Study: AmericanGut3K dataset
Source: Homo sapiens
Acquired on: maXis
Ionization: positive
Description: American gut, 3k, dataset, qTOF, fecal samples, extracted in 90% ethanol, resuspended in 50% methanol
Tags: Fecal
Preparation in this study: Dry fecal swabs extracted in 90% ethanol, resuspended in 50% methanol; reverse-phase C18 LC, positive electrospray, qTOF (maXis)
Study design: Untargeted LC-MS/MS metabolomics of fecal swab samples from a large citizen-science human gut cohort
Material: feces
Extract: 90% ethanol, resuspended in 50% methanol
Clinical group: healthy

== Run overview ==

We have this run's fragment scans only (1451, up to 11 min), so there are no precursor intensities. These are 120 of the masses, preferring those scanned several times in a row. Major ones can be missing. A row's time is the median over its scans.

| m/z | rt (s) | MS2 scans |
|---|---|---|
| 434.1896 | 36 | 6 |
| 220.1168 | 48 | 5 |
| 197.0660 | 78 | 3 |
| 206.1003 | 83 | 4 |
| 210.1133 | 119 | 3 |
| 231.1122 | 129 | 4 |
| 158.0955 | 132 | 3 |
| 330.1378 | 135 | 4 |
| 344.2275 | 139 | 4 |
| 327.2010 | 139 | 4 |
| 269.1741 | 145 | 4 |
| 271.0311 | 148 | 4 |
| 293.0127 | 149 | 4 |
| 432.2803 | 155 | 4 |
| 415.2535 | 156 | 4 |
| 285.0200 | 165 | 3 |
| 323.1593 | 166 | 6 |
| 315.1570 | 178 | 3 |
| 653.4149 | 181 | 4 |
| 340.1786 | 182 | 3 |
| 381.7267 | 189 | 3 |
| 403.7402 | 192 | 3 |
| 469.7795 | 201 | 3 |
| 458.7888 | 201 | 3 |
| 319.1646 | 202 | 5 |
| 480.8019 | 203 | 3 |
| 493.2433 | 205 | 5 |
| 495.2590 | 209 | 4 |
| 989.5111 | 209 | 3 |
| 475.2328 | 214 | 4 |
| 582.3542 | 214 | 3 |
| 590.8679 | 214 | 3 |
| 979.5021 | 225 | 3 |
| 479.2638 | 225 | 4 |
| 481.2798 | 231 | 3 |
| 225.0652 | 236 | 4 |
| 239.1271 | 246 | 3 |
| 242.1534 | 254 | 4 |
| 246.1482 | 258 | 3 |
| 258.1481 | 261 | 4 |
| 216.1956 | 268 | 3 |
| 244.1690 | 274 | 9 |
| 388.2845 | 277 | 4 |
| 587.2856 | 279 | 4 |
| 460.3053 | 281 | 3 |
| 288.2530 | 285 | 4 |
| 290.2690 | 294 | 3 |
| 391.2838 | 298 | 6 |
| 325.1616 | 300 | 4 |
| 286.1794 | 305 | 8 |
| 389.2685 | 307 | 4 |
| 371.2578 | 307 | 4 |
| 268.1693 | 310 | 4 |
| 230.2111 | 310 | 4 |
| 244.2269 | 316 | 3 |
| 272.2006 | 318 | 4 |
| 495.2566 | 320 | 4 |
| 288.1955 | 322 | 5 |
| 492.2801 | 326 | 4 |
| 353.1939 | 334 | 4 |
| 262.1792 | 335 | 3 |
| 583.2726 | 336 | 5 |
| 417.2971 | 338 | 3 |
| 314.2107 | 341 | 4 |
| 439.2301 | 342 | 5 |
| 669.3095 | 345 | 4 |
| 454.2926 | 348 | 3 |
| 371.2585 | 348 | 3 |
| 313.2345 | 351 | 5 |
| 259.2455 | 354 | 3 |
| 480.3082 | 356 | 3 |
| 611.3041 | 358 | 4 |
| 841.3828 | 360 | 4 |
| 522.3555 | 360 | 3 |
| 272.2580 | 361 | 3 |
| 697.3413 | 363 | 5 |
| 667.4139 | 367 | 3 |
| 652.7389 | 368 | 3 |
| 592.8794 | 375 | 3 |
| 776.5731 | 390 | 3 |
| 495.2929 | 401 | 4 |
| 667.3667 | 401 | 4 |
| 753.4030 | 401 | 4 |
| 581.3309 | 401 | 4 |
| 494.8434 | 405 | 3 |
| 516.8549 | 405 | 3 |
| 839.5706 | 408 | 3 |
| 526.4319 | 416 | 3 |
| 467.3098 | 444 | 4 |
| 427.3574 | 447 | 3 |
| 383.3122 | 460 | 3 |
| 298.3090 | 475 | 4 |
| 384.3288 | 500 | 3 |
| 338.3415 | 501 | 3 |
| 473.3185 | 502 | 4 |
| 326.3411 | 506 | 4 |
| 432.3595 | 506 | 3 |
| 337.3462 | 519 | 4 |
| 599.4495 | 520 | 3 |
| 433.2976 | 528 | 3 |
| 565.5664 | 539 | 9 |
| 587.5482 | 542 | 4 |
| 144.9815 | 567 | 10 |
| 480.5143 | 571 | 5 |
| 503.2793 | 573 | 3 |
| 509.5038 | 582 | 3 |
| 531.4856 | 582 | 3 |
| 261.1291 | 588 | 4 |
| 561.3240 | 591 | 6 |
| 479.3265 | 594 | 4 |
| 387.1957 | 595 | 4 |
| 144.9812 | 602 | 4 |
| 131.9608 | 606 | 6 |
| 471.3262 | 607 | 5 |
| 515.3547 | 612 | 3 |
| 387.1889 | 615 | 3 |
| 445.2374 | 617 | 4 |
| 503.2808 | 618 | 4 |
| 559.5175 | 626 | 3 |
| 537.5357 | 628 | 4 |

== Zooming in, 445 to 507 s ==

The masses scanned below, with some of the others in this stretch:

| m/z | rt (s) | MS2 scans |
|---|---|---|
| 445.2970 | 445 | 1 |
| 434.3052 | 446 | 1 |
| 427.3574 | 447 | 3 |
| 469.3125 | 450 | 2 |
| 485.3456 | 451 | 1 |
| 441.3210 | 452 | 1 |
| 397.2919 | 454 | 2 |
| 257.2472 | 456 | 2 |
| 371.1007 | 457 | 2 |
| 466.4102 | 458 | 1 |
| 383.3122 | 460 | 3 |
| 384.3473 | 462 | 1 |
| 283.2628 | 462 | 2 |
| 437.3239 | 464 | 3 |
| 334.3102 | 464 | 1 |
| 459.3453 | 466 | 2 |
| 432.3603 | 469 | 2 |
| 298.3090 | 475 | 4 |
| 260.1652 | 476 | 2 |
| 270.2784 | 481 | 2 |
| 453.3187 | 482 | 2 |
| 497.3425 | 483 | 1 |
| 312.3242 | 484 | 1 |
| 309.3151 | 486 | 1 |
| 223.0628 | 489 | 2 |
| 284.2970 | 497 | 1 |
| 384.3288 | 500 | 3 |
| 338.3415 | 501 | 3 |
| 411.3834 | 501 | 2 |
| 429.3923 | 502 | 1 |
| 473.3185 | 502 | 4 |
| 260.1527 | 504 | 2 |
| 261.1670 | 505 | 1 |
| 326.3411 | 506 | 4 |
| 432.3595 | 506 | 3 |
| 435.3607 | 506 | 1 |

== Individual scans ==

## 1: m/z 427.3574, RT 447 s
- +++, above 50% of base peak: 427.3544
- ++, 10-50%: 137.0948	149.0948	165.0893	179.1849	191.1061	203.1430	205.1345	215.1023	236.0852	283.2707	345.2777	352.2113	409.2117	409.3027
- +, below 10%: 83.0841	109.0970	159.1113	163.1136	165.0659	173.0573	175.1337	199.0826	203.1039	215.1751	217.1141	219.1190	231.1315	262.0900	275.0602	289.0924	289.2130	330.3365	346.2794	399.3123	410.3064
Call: Fragments: 165.0893 C10H13O2+, 149.0948 C10H13O+, 137.0948 C9H13O+. Tentative composition C29H47O2+.

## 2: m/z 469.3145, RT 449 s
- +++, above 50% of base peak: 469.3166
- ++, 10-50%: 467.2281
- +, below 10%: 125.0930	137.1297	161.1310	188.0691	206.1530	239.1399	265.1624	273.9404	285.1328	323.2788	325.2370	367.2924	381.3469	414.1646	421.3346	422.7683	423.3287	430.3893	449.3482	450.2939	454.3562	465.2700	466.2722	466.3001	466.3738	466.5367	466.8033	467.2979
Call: Tentative composition C26H45O7+. This scan alone may not settle the call.

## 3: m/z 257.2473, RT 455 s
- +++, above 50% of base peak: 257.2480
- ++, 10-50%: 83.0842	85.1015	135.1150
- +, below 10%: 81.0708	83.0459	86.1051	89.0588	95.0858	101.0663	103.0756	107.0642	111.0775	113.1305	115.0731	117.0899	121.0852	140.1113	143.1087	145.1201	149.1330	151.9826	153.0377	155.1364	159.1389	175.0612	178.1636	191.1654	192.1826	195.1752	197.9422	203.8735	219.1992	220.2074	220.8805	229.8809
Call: Small ions: 103.0756 C5H11O2+, 89.0588 C4H9O2+, 85.1015 C6H13+. Often a marker: 89.0588 (polyethylene glycol unit); isomers are possible. No confident formula. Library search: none.

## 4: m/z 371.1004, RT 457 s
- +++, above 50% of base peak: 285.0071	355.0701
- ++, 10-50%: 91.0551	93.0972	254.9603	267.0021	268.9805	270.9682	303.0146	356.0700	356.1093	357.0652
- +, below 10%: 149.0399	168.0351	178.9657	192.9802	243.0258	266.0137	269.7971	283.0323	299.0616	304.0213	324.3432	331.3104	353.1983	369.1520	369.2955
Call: Likely siloxane background ion.

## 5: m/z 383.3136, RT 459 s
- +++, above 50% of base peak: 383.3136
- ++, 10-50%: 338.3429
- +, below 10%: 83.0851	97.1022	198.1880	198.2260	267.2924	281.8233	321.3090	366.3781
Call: Tentative composition C21H44NaO4+. Another ion of the same compound would help confirm this.

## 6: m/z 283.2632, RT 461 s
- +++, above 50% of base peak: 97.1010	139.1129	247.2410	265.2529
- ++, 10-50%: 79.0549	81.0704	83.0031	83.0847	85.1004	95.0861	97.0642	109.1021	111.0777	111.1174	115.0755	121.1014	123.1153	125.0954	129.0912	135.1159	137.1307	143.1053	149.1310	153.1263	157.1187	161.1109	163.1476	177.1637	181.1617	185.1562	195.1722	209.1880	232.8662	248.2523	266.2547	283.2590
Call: Losses from the precursor: H2O to 265.2529, 2 H2O to 247.2410. Composition C18H35O2+; not identified further. This scan alone may not settle the call.

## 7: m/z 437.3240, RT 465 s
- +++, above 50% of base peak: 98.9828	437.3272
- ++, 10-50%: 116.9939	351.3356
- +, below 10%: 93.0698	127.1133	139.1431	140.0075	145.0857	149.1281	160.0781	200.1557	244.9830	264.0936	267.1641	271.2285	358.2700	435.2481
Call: Small ions: 149.1281 C6H17N2O2+, 145.0857 C7H13O3+, 93.0698 C7H9+. No confident formula. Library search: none.

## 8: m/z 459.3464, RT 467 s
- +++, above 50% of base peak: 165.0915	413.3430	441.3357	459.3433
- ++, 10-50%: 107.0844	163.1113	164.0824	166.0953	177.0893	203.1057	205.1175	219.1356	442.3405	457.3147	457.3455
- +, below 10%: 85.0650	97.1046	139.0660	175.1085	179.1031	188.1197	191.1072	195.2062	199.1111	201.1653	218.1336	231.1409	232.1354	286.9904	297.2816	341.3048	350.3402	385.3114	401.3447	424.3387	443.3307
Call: Losses from the precursor: H2O to 441.3357. Fragments: 441.3357 C29H45O3+, 203.1057 C13H15O2+, 177.0893 C11H13O2+, 163.1113 C11H15O+, 107.0844 C8H11+, 85.0650 C5H9O+. Composition C29H47O4+; not identified further.

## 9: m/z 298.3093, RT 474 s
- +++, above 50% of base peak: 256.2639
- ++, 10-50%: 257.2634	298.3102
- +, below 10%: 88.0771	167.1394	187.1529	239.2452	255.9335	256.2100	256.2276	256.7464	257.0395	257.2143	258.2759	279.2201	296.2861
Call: Composition C19H40NO+; not identified further. This scan alone may not settle the call.

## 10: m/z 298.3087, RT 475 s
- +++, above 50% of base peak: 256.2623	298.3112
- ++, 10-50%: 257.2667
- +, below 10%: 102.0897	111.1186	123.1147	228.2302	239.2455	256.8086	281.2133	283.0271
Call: Losses from the precursor: C3H6 to 256.2623. Tentative formulas, best first: C19H40NO+, score 0.34. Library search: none.

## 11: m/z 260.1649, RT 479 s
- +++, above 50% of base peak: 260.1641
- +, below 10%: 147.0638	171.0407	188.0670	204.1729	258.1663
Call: Tentative composition C16H22NO2+. This scan alone may not settle the call.

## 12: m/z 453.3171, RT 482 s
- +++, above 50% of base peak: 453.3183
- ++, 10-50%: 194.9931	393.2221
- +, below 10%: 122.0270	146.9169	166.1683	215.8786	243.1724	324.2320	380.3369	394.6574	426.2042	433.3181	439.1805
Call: Tentative composition C24H46NaO6+. This scan alone may not settle the call.

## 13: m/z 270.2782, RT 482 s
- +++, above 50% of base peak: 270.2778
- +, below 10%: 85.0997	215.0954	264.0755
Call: Tentative composition C17H36NO+.

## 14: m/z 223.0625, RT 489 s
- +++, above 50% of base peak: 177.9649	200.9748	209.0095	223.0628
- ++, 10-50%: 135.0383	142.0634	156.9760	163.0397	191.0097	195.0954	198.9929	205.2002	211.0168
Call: Reads as iron adduct ion (FeC7H19O4+). This scan alone may not settle the call.

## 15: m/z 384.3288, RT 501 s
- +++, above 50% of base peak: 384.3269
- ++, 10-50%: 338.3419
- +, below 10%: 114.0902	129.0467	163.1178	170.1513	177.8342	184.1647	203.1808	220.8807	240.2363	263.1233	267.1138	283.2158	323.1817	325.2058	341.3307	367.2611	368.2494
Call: Tentative composition C23H46NOS+. This spectrum alone may not be enough to confirm it.

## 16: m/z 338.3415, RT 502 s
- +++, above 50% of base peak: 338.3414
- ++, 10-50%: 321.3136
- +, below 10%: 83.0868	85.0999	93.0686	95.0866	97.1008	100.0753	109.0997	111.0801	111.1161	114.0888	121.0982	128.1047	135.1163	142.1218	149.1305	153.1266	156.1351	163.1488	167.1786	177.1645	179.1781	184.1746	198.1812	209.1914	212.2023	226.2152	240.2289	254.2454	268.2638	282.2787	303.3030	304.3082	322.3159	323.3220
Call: Losses from the precursor: NH3 to 321.3136, H2O + NH3 to 303.3030, C4H8 to 282.2787. Tentatively the lipid FA 22:1 amide (C22H43NO, [M+H]+). This scan alone may not settle the call.

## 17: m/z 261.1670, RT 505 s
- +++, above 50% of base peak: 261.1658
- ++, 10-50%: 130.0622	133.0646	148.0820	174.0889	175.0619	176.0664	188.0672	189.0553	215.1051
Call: Tentative composition C16H22NO2+. What was isolated is the M+1 isotope of that ion.

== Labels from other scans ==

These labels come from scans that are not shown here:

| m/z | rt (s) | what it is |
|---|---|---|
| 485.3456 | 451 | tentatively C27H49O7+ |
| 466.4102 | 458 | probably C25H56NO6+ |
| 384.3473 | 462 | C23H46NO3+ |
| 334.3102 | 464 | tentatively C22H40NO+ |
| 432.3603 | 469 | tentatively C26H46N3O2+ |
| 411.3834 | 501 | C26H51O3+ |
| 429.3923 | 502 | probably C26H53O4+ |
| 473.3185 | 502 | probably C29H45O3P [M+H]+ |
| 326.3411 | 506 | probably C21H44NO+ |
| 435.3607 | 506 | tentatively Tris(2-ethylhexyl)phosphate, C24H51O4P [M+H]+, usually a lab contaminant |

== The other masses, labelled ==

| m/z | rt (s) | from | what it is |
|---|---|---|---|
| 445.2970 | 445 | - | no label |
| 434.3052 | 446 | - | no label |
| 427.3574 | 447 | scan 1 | tentatively C29H47O2+ |
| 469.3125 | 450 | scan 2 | tentatively C26H45O7+ |
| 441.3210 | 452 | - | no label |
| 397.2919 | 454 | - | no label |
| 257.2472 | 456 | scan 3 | no label |
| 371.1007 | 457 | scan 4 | probably a siloxane background ion |
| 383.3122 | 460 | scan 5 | tentatively C21H44NaO4+ |
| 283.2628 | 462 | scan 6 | probably C18H35O2+ |
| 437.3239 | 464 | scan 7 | no label |
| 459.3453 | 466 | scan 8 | probably C29H47O4+ |
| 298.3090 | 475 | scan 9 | probably C19H40NO+ |
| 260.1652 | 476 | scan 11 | tentatively C16H22NO2+ |
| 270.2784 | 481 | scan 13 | tentatively C17H36NO+ |
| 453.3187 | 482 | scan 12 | tentatively C24H46NaO6+ |
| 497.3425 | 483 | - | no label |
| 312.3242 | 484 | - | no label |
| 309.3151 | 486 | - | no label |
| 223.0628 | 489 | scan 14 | probably an iron adduct ion |
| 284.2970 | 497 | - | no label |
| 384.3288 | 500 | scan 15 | tentatively C23H46NOS+ |
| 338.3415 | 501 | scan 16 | tentatively FA 22:1 amide, C22H43NO [M+H]+, usually a lab contaminant |
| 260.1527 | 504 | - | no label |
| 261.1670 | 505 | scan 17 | perhaps an isotope peak of C16H22NO2+ |
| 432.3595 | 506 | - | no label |